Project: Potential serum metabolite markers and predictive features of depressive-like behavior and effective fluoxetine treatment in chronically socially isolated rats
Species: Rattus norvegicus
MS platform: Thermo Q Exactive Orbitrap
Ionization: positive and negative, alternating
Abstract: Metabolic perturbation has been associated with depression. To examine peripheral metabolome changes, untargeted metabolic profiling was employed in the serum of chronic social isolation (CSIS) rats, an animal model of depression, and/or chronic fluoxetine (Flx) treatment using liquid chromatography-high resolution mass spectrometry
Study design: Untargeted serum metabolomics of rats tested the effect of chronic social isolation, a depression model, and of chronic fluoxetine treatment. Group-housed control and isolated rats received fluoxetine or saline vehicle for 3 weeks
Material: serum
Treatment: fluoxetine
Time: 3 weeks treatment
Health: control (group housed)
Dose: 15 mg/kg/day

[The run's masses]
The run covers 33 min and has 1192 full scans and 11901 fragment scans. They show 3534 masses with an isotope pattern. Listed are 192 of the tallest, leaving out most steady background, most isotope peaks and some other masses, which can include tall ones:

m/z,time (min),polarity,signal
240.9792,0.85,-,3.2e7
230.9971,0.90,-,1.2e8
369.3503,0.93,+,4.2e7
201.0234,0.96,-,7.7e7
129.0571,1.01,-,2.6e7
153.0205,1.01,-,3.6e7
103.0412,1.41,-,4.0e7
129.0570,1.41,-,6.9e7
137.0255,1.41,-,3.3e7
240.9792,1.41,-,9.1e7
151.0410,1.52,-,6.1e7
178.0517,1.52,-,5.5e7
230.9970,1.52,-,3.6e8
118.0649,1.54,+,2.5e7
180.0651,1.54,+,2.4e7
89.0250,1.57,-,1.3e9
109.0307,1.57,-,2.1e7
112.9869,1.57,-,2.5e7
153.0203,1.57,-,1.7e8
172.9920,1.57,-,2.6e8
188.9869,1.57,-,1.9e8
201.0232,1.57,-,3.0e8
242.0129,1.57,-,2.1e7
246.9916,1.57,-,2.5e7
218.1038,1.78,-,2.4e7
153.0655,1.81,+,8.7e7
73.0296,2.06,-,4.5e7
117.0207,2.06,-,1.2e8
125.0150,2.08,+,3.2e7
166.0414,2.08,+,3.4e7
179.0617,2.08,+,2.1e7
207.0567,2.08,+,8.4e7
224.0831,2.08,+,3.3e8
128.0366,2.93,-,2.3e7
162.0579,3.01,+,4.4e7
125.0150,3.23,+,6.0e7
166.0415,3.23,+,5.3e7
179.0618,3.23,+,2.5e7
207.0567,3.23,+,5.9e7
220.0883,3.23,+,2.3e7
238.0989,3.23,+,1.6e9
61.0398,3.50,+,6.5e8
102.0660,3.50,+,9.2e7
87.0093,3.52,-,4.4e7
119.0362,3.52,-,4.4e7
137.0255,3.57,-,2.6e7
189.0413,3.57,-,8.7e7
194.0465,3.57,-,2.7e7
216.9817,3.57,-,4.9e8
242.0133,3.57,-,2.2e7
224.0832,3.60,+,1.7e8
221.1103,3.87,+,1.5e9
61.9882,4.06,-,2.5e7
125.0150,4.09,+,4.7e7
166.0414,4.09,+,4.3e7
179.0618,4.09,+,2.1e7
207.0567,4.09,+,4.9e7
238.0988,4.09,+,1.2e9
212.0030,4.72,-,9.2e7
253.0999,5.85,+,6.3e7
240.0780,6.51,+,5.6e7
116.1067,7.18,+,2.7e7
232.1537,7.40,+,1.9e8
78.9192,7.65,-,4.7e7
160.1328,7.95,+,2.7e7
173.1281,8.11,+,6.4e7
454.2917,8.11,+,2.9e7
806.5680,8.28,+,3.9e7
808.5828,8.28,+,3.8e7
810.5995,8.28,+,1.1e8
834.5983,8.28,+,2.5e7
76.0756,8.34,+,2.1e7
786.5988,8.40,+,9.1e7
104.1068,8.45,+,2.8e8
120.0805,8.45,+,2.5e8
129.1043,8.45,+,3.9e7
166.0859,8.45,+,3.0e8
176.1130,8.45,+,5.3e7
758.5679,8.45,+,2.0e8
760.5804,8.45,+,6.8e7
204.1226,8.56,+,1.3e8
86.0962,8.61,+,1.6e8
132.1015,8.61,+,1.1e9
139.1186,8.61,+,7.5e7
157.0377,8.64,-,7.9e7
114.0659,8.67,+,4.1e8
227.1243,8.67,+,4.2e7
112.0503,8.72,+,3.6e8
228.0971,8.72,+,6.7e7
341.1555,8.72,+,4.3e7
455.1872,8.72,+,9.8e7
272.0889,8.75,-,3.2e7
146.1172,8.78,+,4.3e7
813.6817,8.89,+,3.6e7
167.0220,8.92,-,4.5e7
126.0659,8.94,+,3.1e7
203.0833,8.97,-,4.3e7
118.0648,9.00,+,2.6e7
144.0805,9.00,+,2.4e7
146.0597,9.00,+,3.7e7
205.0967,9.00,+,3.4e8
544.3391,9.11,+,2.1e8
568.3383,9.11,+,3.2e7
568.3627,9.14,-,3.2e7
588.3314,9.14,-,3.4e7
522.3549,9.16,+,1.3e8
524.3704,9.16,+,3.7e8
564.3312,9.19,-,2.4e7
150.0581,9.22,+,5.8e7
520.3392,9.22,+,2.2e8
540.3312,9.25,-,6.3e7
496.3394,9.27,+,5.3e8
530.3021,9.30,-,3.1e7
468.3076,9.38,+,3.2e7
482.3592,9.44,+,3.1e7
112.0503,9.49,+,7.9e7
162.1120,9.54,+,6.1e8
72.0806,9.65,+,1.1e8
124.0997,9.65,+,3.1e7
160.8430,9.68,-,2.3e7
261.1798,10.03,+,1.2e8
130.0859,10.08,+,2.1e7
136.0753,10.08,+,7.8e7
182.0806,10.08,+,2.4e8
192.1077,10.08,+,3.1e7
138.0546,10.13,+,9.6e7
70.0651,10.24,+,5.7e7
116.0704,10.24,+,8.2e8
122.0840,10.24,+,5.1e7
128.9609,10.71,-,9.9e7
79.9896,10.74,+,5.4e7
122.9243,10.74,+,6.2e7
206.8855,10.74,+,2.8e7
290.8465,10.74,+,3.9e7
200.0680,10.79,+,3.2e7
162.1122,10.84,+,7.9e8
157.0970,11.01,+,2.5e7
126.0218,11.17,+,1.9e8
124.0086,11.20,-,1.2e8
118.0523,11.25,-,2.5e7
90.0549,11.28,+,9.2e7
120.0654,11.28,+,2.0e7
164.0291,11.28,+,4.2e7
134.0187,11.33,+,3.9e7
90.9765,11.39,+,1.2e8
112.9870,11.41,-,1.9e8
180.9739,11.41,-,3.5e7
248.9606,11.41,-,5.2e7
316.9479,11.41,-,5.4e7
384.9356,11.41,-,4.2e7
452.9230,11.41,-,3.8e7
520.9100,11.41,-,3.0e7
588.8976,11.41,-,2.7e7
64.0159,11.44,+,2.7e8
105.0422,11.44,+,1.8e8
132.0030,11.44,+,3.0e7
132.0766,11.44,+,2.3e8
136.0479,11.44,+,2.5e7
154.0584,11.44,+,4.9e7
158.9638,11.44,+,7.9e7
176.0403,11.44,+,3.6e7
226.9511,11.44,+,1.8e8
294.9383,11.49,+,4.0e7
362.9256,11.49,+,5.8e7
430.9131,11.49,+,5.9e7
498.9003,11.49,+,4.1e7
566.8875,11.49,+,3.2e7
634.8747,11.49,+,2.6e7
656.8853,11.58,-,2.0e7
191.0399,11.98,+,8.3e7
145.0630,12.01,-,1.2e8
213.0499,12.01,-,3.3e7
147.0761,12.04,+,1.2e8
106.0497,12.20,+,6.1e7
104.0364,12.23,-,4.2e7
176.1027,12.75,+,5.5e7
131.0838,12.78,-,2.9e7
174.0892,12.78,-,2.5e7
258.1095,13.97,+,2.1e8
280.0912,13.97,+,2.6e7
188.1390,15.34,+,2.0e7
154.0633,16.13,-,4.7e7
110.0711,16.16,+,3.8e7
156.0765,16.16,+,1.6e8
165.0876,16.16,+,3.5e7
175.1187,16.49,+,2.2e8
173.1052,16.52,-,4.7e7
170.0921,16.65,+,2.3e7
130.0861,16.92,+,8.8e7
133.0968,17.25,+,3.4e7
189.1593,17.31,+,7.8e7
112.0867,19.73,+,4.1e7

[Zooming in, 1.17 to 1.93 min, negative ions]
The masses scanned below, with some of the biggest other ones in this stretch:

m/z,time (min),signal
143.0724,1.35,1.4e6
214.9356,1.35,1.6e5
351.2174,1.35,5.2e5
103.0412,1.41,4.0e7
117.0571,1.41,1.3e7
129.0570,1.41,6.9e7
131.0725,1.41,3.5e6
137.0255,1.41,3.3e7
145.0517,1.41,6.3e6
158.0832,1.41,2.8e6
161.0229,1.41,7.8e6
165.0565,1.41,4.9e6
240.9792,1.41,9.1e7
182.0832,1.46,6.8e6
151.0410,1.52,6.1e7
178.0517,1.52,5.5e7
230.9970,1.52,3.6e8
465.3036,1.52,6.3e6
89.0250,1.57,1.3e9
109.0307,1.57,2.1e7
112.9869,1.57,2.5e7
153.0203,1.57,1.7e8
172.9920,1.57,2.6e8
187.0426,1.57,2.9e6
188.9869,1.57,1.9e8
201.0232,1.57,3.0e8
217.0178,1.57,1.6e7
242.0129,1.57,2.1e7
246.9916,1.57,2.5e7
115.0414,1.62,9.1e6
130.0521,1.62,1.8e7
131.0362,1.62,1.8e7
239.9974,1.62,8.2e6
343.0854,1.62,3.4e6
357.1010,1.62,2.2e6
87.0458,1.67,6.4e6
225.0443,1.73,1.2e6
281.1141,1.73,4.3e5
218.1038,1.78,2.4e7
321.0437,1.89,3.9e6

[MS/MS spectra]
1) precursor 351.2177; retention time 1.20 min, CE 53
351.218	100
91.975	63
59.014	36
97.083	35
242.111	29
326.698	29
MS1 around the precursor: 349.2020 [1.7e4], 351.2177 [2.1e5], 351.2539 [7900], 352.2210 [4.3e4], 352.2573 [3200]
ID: Ion formula C20H31O5-; adduct and structure open. This scan alone may not settle the call. Confidence 0.95.
Annotated peaks: 351.218: precursor; 59.014: C2H3O2-

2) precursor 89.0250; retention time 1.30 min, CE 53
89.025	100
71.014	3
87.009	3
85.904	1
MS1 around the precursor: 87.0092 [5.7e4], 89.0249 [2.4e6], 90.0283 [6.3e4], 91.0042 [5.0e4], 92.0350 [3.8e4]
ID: Ion formula probably C3H5O3-.

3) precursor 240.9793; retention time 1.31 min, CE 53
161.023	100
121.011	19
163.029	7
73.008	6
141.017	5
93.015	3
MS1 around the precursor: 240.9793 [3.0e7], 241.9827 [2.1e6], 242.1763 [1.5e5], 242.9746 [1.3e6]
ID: Likely formula C7H5F3O4S ([M-H]-, ion C7H4F3O4S-). Confidence 0.72.
Annotated peaks: 161.023: C7H4F3O- (SO3 lost); 121.011: C4H3F2O2-

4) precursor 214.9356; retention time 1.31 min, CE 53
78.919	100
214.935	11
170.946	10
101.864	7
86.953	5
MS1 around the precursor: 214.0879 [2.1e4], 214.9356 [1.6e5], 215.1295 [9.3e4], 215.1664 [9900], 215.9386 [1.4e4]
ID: Likely inorganic or metal-containing ion. Confidence 0.65.

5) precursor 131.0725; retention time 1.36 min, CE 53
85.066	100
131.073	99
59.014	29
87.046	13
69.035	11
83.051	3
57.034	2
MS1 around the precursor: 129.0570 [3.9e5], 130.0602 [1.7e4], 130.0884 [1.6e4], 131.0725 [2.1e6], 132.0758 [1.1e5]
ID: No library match. No confident formula. Neutral losses: CH2O2 to 85.066.

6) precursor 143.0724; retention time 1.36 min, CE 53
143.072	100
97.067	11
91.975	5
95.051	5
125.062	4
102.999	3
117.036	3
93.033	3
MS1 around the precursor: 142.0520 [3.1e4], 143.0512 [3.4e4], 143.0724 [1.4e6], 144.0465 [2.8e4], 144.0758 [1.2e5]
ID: Ion formula probably C7H11O3-. Confidence 0.87.
Annotated peaks: 143.072: precursor; 125.062: C7H9O2- (H2O lost); 97.067: C6H9O- (CH2O2 lost); 95.051: C6H7O- (CH4O2 lost)

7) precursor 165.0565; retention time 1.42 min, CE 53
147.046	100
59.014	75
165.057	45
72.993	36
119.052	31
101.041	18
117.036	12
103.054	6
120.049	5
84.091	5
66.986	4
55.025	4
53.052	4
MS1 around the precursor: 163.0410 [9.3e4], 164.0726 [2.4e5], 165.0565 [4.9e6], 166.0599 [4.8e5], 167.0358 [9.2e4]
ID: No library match. No confident formula. Neutral losses: H2O to 147.046, CH2O2 to 119.052, CH2O2 + H2O to 101.041.

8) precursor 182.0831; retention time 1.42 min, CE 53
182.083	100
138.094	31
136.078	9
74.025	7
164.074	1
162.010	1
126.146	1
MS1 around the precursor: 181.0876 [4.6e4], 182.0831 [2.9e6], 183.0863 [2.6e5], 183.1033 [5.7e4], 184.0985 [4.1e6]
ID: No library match. No confident formula. Neutral losses: CO2 to 138.094, CH2O2 to 136.078.

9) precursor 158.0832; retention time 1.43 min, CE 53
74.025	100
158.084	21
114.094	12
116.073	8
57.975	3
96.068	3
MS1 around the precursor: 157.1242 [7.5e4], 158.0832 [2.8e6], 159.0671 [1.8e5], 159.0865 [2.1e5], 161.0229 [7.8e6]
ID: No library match. No confident formula. Neutral losses: CO2 to 114.094.

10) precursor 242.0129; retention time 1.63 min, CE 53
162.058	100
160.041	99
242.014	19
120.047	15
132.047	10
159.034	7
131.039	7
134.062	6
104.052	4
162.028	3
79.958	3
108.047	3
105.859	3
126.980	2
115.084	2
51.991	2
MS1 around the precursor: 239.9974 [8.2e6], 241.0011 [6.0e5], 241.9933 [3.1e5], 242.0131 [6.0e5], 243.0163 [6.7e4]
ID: Likely formula C9H9NO5S ([M-H]-, ion C9H8NO5S-).

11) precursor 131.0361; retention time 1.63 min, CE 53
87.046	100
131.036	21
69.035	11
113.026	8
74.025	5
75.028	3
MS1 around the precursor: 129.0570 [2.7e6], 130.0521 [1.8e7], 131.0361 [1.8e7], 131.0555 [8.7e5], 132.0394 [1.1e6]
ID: Ion formula probably C6H3N4-. This spectrum alone may not be enough to confirm it.

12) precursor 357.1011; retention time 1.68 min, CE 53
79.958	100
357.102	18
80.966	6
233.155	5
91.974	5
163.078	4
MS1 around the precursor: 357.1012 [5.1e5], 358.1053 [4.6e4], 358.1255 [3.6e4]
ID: Tentatively Cc1c(C)c2c(c(C)c1OS(=O)(=O)O)CCC(C)(CCC(=O)O)O2 (C16H22O7S, [M-H]-). Confidence 0.67.
Chance of each structure for C16H22O7S [M-H]-: 0.67 Cc1c(C)c2c(c(C)c1OS(=O)(=O)O)CCC(C)(CCC(=O)O)O2; 0.09 Cc1c(C)c(OS(=O)(=O)O)c(C)c(CCC2(C)CCC(=O)O2)c1O; 0.24 something else
Annotated peaks: 357.102: precursor; 233.155: C15H21O2-; 80.966: HO3S-

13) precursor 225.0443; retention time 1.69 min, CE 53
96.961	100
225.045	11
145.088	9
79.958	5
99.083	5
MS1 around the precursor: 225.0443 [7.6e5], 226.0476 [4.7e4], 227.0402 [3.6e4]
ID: Likely inorganic or metal-containing ion. Confidence 0.80.

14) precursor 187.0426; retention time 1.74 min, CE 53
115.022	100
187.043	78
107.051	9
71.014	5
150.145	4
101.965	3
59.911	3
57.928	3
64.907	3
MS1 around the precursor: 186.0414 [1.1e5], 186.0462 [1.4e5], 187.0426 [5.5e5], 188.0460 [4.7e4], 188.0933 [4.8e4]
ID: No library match. Candidate ion formulas, none certain: C8H11O3S-, score 0.70. If right, neutral C8H12O3S, [M-H]-. Under C8H11O3S-: peaks explained: 115.022 C5H7OS-, 107.051 C7H7O-, 71.014 C3H3O2-.

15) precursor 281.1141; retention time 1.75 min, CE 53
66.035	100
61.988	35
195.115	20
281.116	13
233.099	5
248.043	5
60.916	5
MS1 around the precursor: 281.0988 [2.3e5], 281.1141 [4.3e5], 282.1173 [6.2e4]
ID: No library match. Candidate ion formulas, none certain: C13H17N2O5-, score 0.82. Under C13H17N2O5-: peaks explained: 195.115 C10H15N2O2-, 66.035 C4H4N-. Neutral losses: C3H2O3 to 195.115.

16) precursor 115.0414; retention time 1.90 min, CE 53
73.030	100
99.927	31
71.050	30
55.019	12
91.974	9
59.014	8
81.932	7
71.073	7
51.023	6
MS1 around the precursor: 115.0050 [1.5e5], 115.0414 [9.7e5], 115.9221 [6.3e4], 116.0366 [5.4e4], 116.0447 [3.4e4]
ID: Ion formula probably C5H7O3-. Confidence 0.70.
Annotated peaks: 73.030: C3H5O2- (C2H2O lost); 71.050: C4H7O- (CO2 lost); 59.014: C2H3O2- (C3H4O lost); 55.019: C3H3O- (C2H4O2 lost)

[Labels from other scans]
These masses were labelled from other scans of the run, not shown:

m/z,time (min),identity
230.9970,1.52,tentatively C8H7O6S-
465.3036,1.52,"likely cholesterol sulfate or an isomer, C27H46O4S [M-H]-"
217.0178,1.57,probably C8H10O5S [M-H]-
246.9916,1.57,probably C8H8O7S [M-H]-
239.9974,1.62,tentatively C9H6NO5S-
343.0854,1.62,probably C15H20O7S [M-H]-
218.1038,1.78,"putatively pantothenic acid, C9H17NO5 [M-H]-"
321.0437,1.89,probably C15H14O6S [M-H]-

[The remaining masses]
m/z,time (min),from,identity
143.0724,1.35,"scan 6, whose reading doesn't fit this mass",no label
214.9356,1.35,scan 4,probably an inorganic or metal-containing ion
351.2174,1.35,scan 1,probably C20H31O5-
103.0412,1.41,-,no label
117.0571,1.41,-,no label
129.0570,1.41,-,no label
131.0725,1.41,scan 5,no label
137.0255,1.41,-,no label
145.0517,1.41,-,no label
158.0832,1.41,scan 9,no label
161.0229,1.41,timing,probably an in-source fragment of the molecule that gives 240.9792 (C7H5F3O4S)
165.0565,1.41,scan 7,no label
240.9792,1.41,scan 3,probably C7H5F3O4S [M-H]-
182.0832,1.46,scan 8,no label
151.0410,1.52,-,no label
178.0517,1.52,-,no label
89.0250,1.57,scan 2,tentatively C3H5O3-
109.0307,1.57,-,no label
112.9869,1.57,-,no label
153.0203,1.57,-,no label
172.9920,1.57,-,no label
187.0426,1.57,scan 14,no label
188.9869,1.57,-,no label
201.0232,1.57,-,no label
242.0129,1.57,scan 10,probably C9H9NO5S [M-H]-
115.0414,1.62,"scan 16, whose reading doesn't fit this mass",no label
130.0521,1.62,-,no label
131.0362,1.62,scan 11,tentatively C6H3N4-
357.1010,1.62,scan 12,"tentatively Cc1c(C)c2c(c(C)c1OS(=O)(=O)O)CCC(C)(CCC(=O)O)O2, C16H22O7S [M-H]-"
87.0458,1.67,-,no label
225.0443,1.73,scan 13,probably an inorganic or metal-containing ion
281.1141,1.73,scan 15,no label

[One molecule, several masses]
- At 1.41 min, 2 masses probably come from one molecule, C7H5F3O4S: 240.9792 [M-H]- and 161.0229 fragment.